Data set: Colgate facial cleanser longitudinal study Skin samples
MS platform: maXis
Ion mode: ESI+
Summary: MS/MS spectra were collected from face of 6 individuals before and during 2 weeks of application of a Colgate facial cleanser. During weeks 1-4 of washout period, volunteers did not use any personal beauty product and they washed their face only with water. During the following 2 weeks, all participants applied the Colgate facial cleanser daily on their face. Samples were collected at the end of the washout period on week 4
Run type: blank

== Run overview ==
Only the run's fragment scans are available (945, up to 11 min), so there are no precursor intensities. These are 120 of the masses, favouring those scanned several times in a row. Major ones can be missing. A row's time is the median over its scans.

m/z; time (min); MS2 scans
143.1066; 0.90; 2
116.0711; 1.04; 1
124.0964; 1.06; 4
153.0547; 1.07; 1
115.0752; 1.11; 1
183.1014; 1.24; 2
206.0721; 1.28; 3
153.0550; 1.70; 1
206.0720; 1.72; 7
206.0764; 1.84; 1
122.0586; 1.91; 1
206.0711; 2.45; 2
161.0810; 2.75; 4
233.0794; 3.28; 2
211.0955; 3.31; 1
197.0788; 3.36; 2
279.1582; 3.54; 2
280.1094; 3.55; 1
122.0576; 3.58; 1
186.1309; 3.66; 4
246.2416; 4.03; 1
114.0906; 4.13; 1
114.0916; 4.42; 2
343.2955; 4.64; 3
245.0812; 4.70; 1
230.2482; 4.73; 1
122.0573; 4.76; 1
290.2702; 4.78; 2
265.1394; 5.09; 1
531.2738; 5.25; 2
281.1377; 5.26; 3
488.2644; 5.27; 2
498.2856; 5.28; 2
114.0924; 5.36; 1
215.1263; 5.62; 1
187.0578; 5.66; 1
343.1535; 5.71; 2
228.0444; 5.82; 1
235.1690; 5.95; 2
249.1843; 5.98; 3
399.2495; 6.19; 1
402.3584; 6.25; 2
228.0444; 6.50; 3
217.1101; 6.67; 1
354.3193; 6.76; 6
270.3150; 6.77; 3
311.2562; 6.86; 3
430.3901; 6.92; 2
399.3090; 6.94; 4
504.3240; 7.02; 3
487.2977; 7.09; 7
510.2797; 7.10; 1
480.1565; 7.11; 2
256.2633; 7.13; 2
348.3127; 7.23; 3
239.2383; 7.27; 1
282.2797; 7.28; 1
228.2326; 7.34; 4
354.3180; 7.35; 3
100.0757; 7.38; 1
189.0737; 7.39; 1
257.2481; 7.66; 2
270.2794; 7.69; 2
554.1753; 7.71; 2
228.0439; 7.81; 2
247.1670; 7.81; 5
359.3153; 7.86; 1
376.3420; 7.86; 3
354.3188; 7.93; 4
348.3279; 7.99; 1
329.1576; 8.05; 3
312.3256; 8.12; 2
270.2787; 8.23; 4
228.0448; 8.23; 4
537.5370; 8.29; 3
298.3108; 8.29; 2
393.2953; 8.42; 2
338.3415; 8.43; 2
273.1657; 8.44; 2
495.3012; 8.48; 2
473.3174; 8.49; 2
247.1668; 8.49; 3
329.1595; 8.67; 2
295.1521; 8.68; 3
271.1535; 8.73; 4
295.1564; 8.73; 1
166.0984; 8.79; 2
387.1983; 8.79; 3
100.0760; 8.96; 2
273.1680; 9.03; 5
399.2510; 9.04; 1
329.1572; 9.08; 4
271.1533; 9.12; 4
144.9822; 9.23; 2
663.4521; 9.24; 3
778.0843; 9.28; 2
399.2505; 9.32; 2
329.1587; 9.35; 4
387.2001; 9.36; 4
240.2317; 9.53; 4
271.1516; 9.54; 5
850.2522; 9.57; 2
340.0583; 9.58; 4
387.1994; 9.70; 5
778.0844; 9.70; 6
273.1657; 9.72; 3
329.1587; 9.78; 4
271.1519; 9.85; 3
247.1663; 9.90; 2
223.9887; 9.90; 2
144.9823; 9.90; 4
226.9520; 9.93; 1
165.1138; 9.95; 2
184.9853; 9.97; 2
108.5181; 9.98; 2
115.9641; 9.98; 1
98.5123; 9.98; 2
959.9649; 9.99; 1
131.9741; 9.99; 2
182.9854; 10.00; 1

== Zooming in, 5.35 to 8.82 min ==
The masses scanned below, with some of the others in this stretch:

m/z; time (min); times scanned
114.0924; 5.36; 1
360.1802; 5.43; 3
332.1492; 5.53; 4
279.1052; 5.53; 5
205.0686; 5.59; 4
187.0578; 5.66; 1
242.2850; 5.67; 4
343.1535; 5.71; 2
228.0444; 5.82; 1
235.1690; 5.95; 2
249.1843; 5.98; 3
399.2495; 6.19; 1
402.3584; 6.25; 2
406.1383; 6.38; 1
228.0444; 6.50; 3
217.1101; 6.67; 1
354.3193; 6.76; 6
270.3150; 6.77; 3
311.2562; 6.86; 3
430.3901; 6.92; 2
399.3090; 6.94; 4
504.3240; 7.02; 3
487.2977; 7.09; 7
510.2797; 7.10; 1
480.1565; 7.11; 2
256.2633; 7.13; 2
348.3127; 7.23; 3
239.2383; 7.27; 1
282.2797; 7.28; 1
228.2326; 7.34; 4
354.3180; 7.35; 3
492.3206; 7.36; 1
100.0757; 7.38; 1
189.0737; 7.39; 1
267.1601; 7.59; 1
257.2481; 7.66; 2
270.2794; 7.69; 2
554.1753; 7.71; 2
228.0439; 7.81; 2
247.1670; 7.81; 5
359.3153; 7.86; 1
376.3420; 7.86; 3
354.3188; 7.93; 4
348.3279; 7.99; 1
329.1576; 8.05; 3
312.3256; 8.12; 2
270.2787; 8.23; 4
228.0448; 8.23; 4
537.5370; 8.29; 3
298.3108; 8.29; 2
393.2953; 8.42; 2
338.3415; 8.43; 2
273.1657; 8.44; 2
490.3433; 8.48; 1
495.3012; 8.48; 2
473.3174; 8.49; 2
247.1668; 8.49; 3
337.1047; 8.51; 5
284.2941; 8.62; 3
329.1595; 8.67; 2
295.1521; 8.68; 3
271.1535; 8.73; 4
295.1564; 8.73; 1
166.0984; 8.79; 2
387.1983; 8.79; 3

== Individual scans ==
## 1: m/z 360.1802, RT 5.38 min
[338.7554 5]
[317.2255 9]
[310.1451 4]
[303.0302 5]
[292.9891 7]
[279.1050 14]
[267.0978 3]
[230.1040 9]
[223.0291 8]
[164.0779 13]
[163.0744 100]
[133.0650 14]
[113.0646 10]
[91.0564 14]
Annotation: Ion formula probably C20H26NO5+.
Peak formulas, by exact mass: 310.1451 = C19H20NO3+; 163.0744 = C10H11O2+; 133.0650 = C9H9O+

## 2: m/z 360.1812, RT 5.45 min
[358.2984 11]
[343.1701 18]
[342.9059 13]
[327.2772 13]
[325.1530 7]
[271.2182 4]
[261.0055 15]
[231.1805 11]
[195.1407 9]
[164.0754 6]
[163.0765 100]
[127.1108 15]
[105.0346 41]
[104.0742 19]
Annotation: Ion formula probably C20H26NO5+.
Peak formulas, by exact mass: 163.0765 = C10H11O2+; 127.1108 = C8H15O+; 105.0346 = C7H5O+

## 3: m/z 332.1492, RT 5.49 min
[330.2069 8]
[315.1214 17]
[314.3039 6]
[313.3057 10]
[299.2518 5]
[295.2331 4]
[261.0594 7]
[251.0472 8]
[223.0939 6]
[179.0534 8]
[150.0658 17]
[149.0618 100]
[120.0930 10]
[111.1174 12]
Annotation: Ion formula probably C18H22NO5+. A better scan would help confirm this. Much of the strong signal is not assigned to this ion.

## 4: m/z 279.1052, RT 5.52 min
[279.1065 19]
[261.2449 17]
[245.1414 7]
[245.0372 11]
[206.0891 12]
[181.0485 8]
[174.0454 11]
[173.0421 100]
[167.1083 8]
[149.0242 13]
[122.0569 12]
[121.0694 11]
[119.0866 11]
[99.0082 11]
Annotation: Fragments with one fitting formula: 119.0866 C9H11+, 99.0082 C4H3O3+. Formula: undetermined. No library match.

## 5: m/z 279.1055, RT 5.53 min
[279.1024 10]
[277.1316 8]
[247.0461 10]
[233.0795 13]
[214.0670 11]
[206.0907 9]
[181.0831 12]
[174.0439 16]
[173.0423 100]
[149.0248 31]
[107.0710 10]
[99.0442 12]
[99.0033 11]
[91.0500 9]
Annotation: Mass differences fit C6H12O6 to 99.0442. Formula: undetermined. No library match.

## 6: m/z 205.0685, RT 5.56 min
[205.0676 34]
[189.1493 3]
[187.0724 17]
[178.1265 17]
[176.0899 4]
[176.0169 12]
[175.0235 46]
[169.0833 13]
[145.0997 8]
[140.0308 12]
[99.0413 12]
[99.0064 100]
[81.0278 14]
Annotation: Ion formula probably C6H14NaO6+. A better scan would help confirm this.
Peak formulas, by exact mass: 205.0676 = C6H14NaO6+ (precursor); 99.0413 = C3H8NaO2+

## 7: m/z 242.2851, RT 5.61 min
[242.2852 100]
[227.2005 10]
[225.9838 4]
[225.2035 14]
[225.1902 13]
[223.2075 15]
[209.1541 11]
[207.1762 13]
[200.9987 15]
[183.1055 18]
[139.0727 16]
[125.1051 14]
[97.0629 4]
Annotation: Ion formula probably C16H36N+. A better scan would help confirm this.

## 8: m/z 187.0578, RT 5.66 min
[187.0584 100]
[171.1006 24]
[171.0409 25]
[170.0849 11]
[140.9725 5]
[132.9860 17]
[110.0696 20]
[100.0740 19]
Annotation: Ion formula probably C6H12NaO5+. Another ion of the same compound would help confirm this.

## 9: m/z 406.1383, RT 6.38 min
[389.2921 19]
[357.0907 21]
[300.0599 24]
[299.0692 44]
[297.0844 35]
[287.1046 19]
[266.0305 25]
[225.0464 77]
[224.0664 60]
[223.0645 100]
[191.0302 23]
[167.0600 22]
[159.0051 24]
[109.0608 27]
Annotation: Ion formula probably C22H20N3O5+.

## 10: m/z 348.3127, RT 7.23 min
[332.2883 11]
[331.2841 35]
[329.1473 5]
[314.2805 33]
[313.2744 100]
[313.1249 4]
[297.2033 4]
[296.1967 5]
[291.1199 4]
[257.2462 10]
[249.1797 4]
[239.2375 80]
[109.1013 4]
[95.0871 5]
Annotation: Tentative: MG 16:0 (C19H38O4, [M+NH4]+). Compound class: monoacylglycerol.
Peak formulas, by exact mass: 331.2841 = C19H39O4+ (loss of NH3); 313.2744 = C19H37O3+ (loss of H2O + NH3); 257.2462 = C16H33O2+ (loss of C3H9NO2); 239.2375 = C16H31O+; 109.1013 = C8H13+

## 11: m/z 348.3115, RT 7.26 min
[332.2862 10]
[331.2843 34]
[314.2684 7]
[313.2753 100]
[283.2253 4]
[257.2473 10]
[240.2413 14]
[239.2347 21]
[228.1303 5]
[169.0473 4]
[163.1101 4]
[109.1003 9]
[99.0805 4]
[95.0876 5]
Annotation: Level 3: C19H38O4 | [M+NH4]+ | MG 16:0 or isomer.
Peak formulas, by exact mass: 331.2843 = C19H39O4+ (loss of NH3); 313.2753 = C19H37O3+ (loss of H2O + NH3); 257.2473 = C16H33O2+ (loss of C3H9NO2); 239.2347 = C16H31O+; 109.1003 = C8H13+

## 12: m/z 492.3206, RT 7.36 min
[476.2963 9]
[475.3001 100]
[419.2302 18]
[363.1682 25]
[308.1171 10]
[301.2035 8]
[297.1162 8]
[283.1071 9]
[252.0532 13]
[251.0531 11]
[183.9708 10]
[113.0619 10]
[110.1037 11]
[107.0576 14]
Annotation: Ion formula probably C30H42N3O3+.

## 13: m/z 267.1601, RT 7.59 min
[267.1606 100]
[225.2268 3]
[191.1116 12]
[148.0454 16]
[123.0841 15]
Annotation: Ion formula probably C15H23O4+. A better scan would help confirm this.

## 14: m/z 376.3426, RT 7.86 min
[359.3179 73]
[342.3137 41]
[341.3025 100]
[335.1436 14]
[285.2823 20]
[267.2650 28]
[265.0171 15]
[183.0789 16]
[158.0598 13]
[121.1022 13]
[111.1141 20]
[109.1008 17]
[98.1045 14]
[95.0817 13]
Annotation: Tentatively the lipid MG 18:0 (C21H42O4, [M+NH4]+).
Peak formulas, by exact mass: 359.3179 = C21H43O4+ (loss of NH3); 341.3025 = C21H41O3+ (loss of H2O + NH3); 121.1022 = C9H13+; 109.1008 = C8H13+

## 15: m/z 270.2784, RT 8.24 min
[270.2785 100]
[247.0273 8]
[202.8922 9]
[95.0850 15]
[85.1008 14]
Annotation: The ion is C17H36NO+.
Peak formulas, by exact mass: 270.2785 = C17H36NO+ (precursor); 95.0850 = C7H11+; 85.1008 = C6H13+

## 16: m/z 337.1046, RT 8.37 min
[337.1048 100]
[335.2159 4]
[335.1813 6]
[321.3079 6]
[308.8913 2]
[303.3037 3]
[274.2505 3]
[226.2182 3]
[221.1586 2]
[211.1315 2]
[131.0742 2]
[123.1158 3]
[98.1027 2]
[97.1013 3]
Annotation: Ion formula probably C18H18NaO5+. A better scan would help confirm this.

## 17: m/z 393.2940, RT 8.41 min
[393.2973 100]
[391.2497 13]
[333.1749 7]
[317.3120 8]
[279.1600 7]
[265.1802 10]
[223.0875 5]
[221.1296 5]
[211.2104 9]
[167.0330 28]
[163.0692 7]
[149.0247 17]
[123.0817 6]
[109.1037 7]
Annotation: Ion formula probably C22H42NaO4+. A better scan would help confirm this.

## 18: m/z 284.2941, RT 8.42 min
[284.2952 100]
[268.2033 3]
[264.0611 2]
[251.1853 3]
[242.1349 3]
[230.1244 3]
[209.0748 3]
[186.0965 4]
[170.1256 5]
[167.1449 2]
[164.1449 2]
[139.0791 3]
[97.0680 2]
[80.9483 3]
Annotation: Ion formula probably C18H38NO+.

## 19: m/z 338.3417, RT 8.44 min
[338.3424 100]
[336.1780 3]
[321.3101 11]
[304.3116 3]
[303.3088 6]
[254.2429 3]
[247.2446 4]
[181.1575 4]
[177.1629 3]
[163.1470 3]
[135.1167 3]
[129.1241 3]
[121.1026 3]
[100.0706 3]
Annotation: Ion formula probably C22H44NO+.

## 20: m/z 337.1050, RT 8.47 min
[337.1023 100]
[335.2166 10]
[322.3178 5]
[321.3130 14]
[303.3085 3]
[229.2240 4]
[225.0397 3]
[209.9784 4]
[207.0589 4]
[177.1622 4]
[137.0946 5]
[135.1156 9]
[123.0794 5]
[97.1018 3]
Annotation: Ion formula probably C18H18NaO5+. A better scan would help confirm this.

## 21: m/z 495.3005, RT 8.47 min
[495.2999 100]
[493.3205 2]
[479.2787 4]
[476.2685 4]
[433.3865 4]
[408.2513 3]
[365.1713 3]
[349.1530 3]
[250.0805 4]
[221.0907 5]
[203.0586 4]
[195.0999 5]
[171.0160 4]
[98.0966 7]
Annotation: The ion is C29H45NaO3P+. Another ion of the same compound would help confirm this.

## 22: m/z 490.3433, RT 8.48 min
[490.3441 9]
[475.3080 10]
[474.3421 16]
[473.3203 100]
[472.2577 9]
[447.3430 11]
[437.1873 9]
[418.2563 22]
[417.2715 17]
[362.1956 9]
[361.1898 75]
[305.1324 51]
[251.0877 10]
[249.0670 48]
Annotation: The ion is C29H49NO3P+. Another ion of the same compound would help confirm this.
Peak formulas, by exact mass: 490.3441 = C29H49NO3P+ (precursor); 473.3203 = C29H46O3P+ (loss of NH3); 361.1898 = C21H30O3P+; 249.0670 = C13H14O3P+

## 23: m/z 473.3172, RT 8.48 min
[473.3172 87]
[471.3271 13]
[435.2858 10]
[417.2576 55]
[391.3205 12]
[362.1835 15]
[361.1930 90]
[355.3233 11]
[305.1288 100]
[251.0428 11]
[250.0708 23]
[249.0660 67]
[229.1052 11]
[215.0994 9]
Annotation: C29H46O3P+; most likely C29H45O3P as [M+H]+. No structure assigned. Class: Benzene and substituted derivatives.
Structure candidates for C29H45O3P [M+H]+, most likely first: 0.25 CC(C)(C)c1ccc(OP(C)(=O)Oc2ccc(C(C)(C)C)cc2C(C)(C)C)c(C(C)(C)C)c1; 0.14 bis(2,4-ditert-butylphenyl) methyl phosphite, COP(Oc1ccc(C(C)(C)C)cc1C(C)(C)C)Oc1ccc(C(C)(C)C)cc1C(C)(C)C; 0.11 Cc1cc(C(C)(C)C)c(OP(O)Oc2ccc(C(C)(C)C)cc2C(C)(C)C)c(C(C)(C)C)c1; 0.50 not listed
Peak formulas, by exact mass: 473.3172 = C29H46O3P+ (precursor); 417.2576 = C25H38O3P+ (loss of C4H8); 361.1930 = C21H30O3P+; 305.1288 = C17H22O3P+; 249.0660 = C13H14O3P+

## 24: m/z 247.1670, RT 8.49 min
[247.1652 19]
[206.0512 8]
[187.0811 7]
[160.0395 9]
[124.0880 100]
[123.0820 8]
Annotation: The ion is C12H19N6+. A better scan would help confirm this.
Peak formulas, by exact mass: 247.1652 = C12H19N6+ (precursor); 124.0880 = C6H10N3+

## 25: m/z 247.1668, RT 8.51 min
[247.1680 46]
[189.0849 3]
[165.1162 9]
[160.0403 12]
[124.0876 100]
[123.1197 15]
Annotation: The ion is C12H19N6+. A better scan would help confirm this.
Peak formulas, by exact mass: 247.1680 = C12H19N6+ (precursor); 124.0876 = C6H10N3+

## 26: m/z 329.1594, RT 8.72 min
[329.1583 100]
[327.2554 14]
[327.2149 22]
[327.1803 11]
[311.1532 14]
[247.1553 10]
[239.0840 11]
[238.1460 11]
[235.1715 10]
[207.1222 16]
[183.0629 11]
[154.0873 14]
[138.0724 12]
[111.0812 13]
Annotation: Fragments with one fitting formula: 154.0873 C8H12NO2+, 111.0812 C7H11O+. Formula: undetermined. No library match.

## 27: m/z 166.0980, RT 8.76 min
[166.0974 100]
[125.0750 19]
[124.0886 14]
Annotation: Ion formula probably C8H12N3O+.

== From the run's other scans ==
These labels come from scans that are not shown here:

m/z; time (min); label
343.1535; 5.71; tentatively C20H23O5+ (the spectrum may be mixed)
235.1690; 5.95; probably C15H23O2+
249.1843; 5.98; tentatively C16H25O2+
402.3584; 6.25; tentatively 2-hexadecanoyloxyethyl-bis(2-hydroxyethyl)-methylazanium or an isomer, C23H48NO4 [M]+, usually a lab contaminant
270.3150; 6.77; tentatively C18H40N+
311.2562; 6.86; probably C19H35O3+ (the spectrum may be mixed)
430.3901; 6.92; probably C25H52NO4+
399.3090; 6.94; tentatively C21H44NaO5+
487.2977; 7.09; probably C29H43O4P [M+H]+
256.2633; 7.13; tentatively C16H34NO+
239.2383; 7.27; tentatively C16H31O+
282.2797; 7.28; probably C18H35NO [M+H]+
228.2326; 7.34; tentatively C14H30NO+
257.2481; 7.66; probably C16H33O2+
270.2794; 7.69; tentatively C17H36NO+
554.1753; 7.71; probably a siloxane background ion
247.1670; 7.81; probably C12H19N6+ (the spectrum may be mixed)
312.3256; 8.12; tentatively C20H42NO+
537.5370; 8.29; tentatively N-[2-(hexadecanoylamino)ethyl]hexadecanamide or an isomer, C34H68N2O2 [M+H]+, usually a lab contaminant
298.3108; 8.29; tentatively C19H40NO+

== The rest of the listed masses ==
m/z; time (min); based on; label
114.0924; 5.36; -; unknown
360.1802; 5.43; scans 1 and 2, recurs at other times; tentatively C20H26NO5+ (perhaps background, or a peak's tail)
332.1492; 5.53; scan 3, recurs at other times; tentatively C18H22NO5+ (the spectrum may be mixed) (perhaps background, or a peak's tail)
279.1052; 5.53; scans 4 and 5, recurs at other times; unknown (perhaps background, or a peak's tail)
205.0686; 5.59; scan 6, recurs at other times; tentatively C6H14NaO6+ (perhaps background, or a peak's tail)
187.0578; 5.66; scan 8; tentatively C6H12NaO5+
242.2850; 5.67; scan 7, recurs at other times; tentatively C16H36N+ (perhaps background, or a peak's tail)
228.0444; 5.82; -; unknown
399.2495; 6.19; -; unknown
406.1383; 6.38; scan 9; tentatively C22H20N3O5+
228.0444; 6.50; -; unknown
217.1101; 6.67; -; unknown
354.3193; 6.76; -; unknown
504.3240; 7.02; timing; probably [M+NH4]+ of the molecule that gives 487.2977 (C29H43O4P)
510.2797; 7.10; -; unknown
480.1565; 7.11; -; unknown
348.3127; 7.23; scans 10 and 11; tentatively MG 16:0 or an isomer, C19H38O4 [M+NH4]+
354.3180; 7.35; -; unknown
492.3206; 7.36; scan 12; tentatively C30H42N3O3+
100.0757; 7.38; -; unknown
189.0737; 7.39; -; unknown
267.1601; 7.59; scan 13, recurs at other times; tentatively C15H23O4+ (perhaps background, or a peak's tail)
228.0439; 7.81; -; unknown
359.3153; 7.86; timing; probably [M+H]+ of the molecule that gives 376.3420 (tentatively MG 18:0)
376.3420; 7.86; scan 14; tentatively MG 18:0, C21H42O4 [M+NH4]+
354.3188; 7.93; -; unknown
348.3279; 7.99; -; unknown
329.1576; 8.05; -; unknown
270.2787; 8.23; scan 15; C17H36NO+
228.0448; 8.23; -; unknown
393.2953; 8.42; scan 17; tentatively C22H42NaO4+
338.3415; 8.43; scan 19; tentatively C22H44NO+
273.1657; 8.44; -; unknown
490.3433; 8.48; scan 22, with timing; probably [M+NH4]+ of the molecule that gives 473.3174 (C29H45O3P)
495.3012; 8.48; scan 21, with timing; probably [M+Na]+ of the molecule that gives 473.3174 (C29H45O3P)
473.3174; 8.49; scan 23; probably C29H45O3P [M+H]+
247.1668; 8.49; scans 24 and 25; probably C12H19N6+
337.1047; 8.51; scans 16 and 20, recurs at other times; tentatively C18H18NaO5+ (perhaps background, or a peak's tail)
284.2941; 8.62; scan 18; tentatively C18H38NO+
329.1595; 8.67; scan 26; unknown
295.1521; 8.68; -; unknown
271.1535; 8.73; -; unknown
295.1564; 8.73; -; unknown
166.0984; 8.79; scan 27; tentatively C8H12N3O+
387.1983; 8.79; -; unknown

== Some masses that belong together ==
- At 7.09 min, 2 masses probably come from one molecule, C29H43O4P: 487.2977 [M+H]+ and 504.3240 [M+NH4]+.
- At 7.86 min, 2 masses probably come from one molecule, tentatively MG 18:0 (C21H42O4): 376.3420 [M+NH4]+ and 359.3153 [M+H]+.
- At 8.49 min, 3 masses probably come from one molecule, C29H45O3P: 473.3174 [M+H]+, 495.3012 [M+Na]+ and 490.3433 [M+NH4]+.